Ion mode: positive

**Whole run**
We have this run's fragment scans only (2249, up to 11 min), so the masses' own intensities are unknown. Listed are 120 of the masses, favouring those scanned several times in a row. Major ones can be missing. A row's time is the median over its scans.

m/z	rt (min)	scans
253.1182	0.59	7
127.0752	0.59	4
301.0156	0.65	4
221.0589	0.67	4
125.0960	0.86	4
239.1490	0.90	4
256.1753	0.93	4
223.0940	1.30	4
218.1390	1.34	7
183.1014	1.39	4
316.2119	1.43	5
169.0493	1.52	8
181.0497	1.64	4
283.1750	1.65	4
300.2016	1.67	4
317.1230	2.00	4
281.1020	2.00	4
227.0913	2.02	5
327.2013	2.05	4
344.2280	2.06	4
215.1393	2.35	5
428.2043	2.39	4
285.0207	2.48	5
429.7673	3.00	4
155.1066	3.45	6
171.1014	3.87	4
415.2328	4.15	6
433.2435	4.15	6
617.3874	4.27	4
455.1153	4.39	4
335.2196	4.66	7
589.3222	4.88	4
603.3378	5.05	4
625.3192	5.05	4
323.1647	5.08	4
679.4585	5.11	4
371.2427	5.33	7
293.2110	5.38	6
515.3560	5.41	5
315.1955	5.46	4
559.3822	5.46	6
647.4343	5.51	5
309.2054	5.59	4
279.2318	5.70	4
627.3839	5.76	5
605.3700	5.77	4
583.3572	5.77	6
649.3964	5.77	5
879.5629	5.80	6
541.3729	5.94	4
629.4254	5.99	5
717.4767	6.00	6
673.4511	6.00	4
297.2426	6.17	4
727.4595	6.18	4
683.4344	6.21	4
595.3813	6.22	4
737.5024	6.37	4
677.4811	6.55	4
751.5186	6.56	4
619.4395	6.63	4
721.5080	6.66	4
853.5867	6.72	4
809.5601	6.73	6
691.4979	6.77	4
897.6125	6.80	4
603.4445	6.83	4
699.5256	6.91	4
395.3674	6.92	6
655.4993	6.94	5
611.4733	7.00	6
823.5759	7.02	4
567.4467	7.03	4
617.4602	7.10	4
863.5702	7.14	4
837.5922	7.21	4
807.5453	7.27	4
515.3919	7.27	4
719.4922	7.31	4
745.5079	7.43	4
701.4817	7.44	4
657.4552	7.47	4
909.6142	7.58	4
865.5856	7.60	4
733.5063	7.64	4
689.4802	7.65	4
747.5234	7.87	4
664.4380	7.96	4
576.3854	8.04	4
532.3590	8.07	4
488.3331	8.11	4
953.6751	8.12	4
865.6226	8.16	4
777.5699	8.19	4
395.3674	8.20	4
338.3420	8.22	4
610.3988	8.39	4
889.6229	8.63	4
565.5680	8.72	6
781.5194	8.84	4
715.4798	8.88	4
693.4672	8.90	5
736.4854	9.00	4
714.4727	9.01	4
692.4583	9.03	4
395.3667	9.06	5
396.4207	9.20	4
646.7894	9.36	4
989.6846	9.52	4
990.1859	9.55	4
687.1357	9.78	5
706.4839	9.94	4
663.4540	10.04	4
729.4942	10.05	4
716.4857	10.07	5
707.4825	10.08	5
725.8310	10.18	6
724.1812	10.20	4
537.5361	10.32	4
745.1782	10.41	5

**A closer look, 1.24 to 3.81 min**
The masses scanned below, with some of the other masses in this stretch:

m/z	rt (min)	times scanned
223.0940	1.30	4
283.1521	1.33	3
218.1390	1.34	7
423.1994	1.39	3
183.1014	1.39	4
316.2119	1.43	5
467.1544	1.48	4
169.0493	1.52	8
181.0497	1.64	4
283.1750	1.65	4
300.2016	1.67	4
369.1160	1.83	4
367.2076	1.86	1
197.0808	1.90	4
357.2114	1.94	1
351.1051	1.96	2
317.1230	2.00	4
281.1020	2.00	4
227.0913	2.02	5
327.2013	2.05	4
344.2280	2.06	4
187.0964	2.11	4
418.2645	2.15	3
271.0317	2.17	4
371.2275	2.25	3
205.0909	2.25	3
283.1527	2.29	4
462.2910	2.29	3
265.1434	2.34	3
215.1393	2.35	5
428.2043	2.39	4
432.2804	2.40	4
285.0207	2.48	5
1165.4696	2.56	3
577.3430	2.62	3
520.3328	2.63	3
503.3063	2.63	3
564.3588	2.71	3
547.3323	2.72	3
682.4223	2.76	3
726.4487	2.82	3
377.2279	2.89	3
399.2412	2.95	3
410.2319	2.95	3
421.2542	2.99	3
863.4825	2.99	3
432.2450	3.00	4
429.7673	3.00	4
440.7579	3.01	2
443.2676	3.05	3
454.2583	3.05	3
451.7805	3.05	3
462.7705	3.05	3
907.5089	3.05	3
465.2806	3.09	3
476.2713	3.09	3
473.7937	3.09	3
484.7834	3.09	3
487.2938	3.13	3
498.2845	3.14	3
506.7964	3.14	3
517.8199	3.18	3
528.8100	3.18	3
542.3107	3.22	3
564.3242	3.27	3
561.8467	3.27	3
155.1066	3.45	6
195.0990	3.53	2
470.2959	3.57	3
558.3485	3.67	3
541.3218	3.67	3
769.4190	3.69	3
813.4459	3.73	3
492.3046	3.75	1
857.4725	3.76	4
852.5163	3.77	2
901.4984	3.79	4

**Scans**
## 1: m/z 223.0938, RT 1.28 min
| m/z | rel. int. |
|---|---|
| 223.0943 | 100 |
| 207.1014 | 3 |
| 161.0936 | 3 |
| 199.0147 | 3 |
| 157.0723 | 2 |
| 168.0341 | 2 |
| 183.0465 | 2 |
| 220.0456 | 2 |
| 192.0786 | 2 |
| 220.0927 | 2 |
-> The ion is C10H16NaO4+. A better scan would help confirm this.

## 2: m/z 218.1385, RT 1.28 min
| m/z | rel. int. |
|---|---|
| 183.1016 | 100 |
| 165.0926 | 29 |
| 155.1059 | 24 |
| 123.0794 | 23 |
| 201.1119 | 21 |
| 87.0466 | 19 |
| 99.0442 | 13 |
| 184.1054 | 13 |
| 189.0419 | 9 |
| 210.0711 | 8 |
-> Ion C10H20NO4+, likely [M+NH4]+ of C10H16O4; structure open. A better scan would help confirm this. Confidence 0.92.
Chance of each structure for C10H16O4 [M+NH4]+: 6,9-dioxo-decanoic acid, CC(=O)CCC(=O)CCCCC(=O)O 16%; other 84%
Fragment ions: 99.0442 C5H7O2+; 123.0794 C8H11O+; 155.1059 C9H15O2+; 183.1016 C10H15O3+; 201.1119 C10H17O4+

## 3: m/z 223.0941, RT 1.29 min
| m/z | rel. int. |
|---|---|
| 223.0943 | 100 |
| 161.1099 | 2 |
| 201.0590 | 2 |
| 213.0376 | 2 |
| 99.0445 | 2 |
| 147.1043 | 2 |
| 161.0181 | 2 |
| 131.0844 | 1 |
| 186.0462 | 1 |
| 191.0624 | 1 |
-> Appears at about the same time as scan 2, and the two masses fit one molecule, C10H16O4, as [M+NH4]+ there and [M+Na]+ here. That would make the ion C10H16NaO4+.

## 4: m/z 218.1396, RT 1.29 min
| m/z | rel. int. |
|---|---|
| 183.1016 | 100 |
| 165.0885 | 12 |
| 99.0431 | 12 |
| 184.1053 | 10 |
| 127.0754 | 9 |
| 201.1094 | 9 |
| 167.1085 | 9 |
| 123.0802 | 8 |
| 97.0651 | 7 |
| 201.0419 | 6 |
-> Neutral losses: H2O + NH3 to 183.1016. Low-mass fragments fit 127.0754 C7H11O2+, 97.0651 C6H9O+.

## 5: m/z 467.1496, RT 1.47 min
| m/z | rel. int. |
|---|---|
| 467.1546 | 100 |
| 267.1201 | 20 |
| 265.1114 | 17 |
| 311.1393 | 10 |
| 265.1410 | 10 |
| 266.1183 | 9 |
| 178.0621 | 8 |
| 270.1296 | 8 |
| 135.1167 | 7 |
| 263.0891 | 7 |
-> Low-mass fragments fit 135.1167 C10H15+.

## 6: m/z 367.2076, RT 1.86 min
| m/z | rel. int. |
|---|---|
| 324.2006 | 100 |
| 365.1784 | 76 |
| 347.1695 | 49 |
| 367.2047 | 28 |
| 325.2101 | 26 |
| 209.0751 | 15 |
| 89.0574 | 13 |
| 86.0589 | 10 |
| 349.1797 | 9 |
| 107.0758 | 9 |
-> Neutral losses: HNCO to 324.2006.

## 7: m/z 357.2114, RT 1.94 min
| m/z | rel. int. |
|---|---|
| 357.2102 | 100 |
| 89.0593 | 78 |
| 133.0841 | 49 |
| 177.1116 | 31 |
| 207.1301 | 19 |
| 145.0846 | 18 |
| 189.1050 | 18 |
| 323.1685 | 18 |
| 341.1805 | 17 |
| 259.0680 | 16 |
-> Tentative composition C15H33O9+. This ion alone may not settle the call. Much of the strong signal is not assigned to this ion.

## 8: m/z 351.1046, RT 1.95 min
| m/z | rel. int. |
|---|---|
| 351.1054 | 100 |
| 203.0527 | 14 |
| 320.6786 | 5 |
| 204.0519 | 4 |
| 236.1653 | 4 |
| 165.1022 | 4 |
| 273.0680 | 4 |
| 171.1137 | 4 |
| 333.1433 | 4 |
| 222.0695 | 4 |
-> Low-mass fragments fit 165.1022 C9H13N2O+.

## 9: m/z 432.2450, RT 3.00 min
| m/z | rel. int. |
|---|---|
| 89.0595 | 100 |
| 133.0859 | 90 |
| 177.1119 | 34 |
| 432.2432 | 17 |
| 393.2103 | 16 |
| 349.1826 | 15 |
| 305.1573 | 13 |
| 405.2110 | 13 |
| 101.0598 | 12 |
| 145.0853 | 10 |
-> Low-mass fragments fit 101.0598 C5H9O2+, 89.0595 C4H9O2+.

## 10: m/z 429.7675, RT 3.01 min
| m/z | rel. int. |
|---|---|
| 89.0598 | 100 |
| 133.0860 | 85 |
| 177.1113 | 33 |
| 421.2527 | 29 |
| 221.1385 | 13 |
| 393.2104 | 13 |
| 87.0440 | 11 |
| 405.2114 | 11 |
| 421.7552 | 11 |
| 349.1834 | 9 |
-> Low-mass fragments fit 89.0598 C4H9O2+, 87.0440 C4H7O2+.

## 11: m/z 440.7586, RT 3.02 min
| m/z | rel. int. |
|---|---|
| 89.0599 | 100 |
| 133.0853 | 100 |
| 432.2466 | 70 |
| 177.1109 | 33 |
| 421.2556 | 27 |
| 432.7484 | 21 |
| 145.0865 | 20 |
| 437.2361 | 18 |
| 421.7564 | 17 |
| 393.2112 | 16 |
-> Low-mass fragments fit 89.0599 C4H9O2+.

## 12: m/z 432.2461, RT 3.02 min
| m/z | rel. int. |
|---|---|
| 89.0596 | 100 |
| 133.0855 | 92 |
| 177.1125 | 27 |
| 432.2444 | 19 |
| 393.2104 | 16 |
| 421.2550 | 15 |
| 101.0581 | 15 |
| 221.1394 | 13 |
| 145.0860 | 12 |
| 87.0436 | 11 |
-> Low-mass fragments fit 145.0860 C7H13O3+, 89.0596 C4H9O2+, 87.0436 C4H7O2+.

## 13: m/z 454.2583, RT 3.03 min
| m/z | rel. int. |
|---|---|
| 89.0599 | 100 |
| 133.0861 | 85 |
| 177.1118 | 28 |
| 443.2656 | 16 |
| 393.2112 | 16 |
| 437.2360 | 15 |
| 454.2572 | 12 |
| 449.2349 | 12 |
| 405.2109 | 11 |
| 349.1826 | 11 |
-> Low-mass fragments fit 89.0599 C4H9O2+.

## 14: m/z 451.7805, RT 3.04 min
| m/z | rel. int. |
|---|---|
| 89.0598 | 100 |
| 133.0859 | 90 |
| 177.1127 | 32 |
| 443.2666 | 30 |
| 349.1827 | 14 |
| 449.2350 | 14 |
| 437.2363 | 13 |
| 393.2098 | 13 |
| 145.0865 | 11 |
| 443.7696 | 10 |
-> Low-mass fragments fit 89.0598 C4H9O2+.

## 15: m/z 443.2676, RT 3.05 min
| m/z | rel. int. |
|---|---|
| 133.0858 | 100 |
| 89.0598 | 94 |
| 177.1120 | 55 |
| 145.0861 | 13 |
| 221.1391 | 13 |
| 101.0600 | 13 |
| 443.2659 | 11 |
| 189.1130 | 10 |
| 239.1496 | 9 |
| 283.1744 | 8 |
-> Low-mass fragments fit 145.0861 C7H13O3+, 101.0600 C5H9O2+, 89.0598 C4H9O2+.

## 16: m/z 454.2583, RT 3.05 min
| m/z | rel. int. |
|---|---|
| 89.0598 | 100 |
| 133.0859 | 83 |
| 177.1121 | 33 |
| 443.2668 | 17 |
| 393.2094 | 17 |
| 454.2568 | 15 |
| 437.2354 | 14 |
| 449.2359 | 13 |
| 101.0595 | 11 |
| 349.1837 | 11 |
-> Low-mass fragments fit 101.0595 C5H9O2+, 89.0598 C4H9O2+. Formula candidates: C19H40N3O7S+ 0.09.

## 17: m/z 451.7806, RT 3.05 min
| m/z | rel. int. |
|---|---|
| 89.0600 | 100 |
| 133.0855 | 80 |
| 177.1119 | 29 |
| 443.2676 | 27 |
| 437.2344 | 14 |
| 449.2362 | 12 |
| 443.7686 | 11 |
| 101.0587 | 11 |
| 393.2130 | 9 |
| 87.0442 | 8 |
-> Low-mass fragments fit 89.0600 C4H9O2+, 87.0442 C4H7O2+.

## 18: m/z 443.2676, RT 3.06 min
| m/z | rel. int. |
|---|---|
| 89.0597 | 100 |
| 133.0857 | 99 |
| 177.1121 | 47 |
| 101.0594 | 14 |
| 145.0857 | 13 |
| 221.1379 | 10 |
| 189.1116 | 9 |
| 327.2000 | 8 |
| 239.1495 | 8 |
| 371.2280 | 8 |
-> Low-mass fragments fit 145.0857 C7H13O3+, 101.0594 C5H9O2+, 89.0597 C4H9O2+.

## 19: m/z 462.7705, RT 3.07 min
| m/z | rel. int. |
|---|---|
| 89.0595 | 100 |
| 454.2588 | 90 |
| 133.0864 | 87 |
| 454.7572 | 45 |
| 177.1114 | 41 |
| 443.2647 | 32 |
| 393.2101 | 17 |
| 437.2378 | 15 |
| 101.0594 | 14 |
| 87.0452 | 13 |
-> Low-mass fragments fit 101.0594 C5H9O2+, 89.0595 C4H9O2+.

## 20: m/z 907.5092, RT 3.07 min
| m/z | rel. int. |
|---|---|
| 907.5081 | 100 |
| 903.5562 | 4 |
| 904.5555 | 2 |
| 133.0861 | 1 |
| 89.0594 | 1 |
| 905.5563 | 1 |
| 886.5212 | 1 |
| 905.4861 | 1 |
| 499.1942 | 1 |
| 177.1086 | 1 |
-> Low-mass fragments fit 89.0594 C4H9O2+.

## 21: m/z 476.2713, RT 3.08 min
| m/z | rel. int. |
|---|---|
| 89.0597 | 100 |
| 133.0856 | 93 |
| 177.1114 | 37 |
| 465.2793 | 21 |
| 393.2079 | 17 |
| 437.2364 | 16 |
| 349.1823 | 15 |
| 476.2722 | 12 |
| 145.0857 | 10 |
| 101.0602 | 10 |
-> Tentative composition C20H38N5O8+. This spectrum alone may not be enough to confirm it. Confidence 0.63.
Fragment ions: 89.0597 C4H9O2+; 101.0602 C5H9O2+; 145.0857 C7H13O3+; 476.2722 C20H38N5O8+ (precursor)

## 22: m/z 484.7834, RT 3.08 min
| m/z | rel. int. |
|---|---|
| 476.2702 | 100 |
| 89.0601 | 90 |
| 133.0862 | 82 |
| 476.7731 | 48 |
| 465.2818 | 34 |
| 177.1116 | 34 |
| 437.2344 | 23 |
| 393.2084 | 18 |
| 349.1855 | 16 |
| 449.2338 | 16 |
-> Low-mass fragments fit 89.0601 C4H9O2+.

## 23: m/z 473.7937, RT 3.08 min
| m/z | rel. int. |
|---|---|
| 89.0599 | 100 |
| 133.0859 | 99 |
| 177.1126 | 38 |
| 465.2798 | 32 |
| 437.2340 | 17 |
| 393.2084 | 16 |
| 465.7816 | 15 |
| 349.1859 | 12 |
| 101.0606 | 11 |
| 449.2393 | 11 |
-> Low-mass fragments fit 89.0599 C4H9O2+.

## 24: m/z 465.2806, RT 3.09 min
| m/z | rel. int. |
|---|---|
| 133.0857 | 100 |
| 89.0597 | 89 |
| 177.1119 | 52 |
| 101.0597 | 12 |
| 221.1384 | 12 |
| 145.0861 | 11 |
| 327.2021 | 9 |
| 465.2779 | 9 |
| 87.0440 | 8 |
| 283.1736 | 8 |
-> Low-mass fragments fit 145.0861 C7H13O3+, 101.0597 C5H9O2+, 89.0597 C4H9O2+, 87.0440 C4H7O2+.

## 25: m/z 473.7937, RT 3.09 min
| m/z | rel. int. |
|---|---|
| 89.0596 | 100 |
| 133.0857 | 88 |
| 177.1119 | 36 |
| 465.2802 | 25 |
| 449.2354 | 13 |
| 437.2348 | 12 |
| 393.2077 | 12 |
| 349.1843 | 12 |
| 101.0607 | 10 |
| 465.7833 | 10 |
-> Low-mass fragments fit 89.0596 C4H9O2+.

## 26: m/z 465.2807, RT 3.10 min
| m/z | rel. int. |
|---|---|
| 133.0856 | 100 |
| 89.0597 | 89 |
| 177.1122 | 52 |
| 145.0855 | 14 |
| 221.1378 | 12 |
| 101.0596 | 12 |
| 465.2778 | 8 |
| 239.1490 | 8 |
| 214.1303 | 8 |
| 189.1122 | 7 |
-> Low-mass fragments fit 145.0855 C7H13O3+, 101.0596 C5H9O2+, 89.0597 C4H9O2+. Formula candidates: C21H41N2O9+ 0.40.

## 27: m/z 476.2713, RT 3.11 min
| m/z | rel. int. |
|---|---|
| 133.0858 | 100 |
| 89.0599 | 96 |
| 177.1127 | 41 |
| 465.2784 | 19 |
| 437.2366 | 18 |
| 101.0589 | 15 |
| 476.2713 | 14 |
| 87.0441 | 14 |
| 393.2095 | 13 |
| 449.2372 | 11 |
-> Tentative composition C20H38N5O8+. This spectrum alone may not be enough to confirm it. Confidence 0.65.
Fragment ions: 87.0441 C4H7O2+; 89.0599 C4H9O2+; 101.0589 C5H9O2+; 476.2713 C20H38N5O8+ (precursor)

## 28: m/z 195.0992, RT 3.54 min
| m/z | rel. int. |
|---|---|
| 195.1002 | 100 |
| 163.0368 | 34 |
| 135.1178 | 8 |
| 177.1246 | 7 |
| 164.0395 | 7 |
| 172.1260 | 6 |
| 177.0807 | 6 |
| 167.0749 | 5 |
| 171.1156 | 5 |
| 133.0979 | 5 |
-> Tentative composition C9H16NaO3+. A better scan would help confirm this.

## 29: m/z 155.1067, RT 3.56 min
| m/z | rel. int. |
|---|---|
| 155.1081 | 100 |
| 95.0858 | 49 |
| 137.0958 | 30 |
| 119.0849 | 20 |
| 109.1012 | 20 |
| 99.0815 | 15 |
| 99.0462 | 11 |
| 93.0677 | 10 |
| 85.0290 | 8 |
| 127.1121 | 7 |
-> Neutral losses: H2O to 137.0958, 2 H2O to 119.0849, CH2O2 to 109.1012, C2H4O2 to 95.0858. Formula candidates: C9H15O2+ 0.92. Assuming C9H15O2+: assigned ions: 137.0958 C9H13O+, 127.1121 C8H15O+, 119.0849 C9H11+, 109.1012 C8H13+, 95.0858 C7H11+, 85.0290 C4H5O2+. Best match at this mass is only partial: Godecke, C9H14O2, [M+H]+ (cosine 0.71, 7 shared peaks).

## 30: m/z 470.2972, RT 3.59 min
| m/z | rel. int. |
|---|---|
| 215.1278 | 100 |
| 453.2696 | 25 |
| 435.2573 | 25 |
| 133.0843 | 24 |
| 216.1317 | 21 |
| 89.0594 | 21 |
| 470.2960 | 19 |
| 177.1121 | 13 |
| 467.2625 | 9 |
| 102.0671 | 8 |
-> Ion C21H44NO10+, likely [M+NH4]+ of C21H40O10; structure open. Confidence 0.88.
Chance of each structure for C21H40O10 [M+NH4]+: O=C(O)CCCCCCCC(=O)OCCOCCOCCOCCOCCOCCO (in silico) 17%; other 83%
Fragment ions: 89.0594 C4H9O2+; 215.1278 C11H19O4+; 435.2573 C21H39O9+; 453.2696 C21H41O10+; 470.2960 C21H44NO10+ (precursor)

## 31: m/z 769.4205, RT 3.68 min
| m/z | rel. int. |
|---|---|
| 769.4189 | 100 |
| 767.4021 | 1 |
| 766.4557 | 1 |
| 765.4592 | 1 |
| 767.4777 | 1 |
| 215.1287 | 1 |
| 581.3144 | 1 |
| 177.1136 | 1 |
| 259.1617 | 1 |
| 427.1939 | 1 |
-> Tentative composition C34H66NaO17+. This ion alone may not settle the call.

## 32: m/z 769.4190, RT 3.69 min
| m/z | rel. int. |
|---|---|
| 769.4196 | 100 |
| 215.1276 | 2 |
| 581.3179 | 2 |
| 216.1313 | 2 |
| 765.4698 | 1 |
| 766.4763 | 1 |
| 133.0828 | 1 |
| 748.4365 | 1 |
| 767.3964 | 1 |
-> Tentative composition C34H66NaO17+. This ion alone may not settle the call.

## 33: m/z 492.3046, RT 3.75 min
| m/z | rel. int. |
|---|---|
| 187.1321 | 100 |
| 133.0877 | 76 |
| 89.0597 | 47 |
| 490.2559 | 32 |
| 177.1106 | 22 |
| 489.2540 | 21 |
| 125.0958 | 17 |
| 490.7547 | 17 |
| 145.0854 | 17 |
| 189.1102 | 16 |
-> Low-mass fragments fit 145.0854 C7H13O3+, 125.0958 C8H13O+, 89.0597 C4H9O2+.

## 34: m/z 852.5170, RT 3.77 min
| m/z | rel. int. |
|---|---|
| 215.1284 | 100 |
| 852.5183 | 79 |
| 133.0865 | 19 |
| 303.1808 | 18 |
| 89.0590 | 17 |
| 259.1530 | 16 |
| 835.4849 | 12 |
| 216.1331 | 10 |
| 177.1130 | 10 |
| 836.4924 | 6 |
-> Tentative composition C38H78NO19+. Confidence 0.61.
Chance of each structure for C38H74O19 [M+NH4]+: O=C(O)CCCCCCCC(=O)OCCOCCOCCOCCOCCOCCOCCOCCOCCOCCOCCOCCOCCOCC(O)CO (in silico) 16%; other 84%
Fragment ions: 89.0590 C4H9O2+; 215.1284 C11H19O4+; 259.1530 C13H23O5+; 303.1808 C15H27O6+; 852.5183 C38H78NO19+ (precursor)

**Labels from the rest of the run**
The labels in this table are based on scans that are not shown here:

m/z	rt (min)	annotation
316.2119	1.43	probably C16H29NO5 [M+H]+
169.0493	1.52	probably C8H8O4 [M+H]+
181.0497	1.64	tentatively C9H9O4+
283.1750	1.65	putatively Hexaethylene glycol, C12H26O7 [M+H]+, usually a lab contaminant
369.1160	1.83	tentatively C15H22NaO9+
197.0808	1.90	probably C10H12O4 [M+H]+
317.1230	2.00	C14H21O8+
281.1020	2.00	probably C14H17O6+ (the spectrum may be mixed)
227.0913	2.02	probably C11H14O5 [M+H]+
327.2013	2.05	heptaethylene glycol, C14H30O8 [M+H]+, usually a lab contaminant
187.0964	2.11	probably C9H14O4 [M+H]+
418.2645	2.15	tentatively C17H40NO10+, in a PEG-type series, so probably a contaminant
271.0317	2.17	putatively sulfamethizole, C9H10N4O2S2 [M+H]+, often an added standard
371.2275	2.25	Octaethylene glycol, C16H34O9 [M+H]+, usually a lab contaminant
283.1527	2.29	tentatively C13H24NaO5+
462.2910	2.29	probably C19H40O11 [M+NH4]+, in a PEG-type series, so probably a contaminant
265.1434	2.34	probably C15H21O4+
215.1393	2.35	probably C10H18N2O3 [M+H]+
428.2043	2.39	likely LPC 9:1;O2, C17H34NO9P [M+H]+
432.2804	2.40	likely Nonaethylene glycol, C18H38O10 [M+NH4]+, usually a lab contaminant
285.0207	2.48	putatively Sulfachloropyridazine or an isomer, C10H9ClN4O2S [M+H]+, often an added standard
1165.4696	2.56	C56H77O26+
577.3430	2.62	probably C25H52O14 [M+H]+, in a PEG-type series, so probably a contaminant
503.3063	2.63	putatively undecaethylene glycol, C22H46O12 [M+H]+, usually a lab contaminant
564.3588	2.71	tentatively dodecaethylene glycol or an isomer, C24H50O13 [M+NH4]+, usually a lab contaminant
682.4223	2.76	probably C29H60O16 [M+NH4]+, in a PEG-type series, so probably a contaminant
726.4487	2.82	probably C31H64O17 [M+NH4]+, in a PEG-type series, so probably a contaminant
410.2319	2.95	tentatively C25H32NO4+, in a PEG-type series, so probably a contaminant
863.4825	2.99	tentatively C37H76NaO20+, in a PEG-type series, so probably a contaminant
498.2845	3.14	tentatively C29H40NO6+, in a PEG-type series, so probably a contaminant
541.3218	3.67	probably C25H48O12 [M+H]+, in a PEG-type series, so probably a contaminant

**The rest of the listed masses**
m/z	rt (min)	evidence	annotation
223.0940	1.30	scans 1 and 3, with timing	probably [M+Na]+ of the molecule that gives 218.1390 (C10H16O4)
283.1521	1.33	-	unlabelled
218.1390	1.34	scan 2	probably C10H16O4 [M+NH4]+
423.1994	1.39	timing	probably [2M+Na]+ of the molecule that gives 218.1390 (C10H16O4)
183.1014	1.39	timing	probably [M+H-H2O]+ of the molecule that gives 218.1390 (C10H16O4)
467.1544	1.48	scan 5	unlabelled
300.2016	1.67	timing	probably [M+NH4]+ of the molecule that gives 283.1750 (putatively Hexaethylene glycol), usually a lab contaminant
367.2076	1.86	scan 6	unlabelled
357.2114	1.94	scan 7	tentatively C15H33O9+ (the spectrum may be mixed)
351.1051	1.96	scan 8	unlabelled
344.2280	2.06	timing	probably [M+NH4]+ of the molecule that gives 327.2013 (heptaethylene glycol), usually a lab contaminant
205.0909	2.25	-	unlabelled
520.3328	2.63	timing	probably [M+NH4]+ of the molecule that gives 503.3063 (putatively undecaethylene glycol), usually a lab contaminant
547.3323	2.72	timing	probably [M+H]+ of the molecule that gives 564.3588 (tentatively dodecaethylene glycol or an isomer), usually a lab contaminant
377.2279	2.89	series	probably an ethoxylated polymer, one of a series 44.026 Da apart in neutral mass
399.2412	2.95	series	probably an ethoxylated polymer, one of a series 44.026 Da apart in neutral mass
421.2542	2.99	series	probably an ethoxylated polymer, one of a series 44.026 Da apart in neutral mass
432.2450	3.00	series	probably an ethoxylated polymer, one of a series 44.026 Da apart in neutral mass
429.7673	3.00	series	probably an ethoxylated polymer, one of a series 44.026 Da apart in neutral mass
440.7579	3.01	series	probably an ethoxylated polymer, one of a series 44.026 Da apart in neutral mass
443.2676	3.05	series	probably an ethoxylated polymer, one of a series 44.026 Da apart in neutral mass
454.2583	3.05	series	probably an ethoxylated polymer, one of a series 44.026 Da apart in neutral mass
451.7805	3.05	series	probably an ethoxylated polymer, one of a series 44.026 Da apart in neutral mass
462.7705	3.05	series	probably an ethoxylated polymer, one of a series 44.026 Da apart in neutral mass
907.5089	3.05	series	probably an ethoxylated polymer, one of a series 44.026 Da apart in neutral mass
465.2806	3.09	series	probably an ethoxylated polymer, one of a series 44.026 Da apart in neutral mass
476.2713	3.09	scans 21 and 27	tentatively C20H38N5O8+
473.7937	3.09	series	probably an ethoxylated polymer, one of a series 44.026 Da apart in neutral mass
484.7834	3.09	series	probably an ethoxylated polymer, one of a series 44.026 Da apart in neutral mass
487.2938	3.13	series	probably an ethoxylated polymer, one of a series 44.026 Da apart in neutral mass
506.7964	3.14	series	probably an ethoxylated polymer, one of a series 44.026 Da apart in neutral mass
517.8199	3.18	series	probably an ethoxylated polymer, one of a series 44.026 Da apart in neutral mass
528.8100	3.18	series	probably an ethoxylated polymer, one of a series 44.026 Da apart in neutral mass
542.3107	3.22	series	probably an ethoxylated polymer, one of a series 44.026 Da apart in neutral mass
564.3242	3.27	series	probably an ethoxylated polymer, one of a series 44.026 Da apart in neutral mass
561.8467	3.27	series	probably an ethoxylated polymer, one of a series 44.026 Da apart in neutral mass
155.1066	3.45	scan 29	unlabelled
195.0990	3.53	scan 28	tentatively C9H16NaO3+
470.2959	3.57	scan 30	probably C21H40O10 [M+NH4]+, in a PEG-type series, so probably a contaminant
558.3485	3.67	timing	probably [M+NH4]+ of the molecule that gives 541.3218 (C25H48O12), in a PEG-type series, so probably a contaminant
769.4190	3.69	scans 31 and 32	tentatively C34H66NaO17+, in a PEG-type series, so probably a contaminant
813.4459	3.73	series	probably an ethoxylated polymer, one of a series 44.026 Da apart in neutral mass
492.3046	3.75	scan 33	unlabelled
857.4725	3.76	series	probably an ethoxylated polymer, one of a series 44.026 Da apart in neutral mass
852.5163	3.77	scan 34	tentatively C38H78NO19+, in a PEG-type series, so probably a contaminant
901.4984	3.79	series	probably an ethoxylated polymer, one of a series 44.026 Da apart in neutral mass

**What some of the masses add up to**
- At 1.34 min, 4 masses probably come from one molecule, C10H16O4: 218.1390 [M+NH4]+, 223.0940 [M+Na]+, 183.1014 [M+H-H2O]+ and 423.1994 [2M+Na]+.
- At 1.65 min, 2 masses probably come from one molecule, putatively Hexaethylene glycol (C12H26O7), usually a lab contaminant: 283.1750 [M+H]+ and 300.2016 [M+NH4]+.
- At 2.05 min, 2 masses probably come from one molecule, heptaethylene glycol (C14H30O8), usually a lab contaminant: 327.2013 [M+H]+ and 344.2280 [M+NH4]+.
- At 2.63 min, 2 masses probably come from one molecule, putatively undecaethylene glycol (C22H46O12), usually a lab contaminant: 503.3063 [M+H]+ and 520.3328 [M+NH4]+.
- At 2.71 min, 2 masses probably come from one molecule, tentatively dodecaethylene glycol or an isomer (C24H50O13), usually a lab contaminant: 564.3588 [M+NH4]+ and 547.3323 [M+H]+.
- At 3.67 min, 2 masses probably come from one molecule, C25H48O12, in a PEG-type series, so probably a contaminant: 541.3218 [M+H]+ and 558.3485 [M+NH4]+.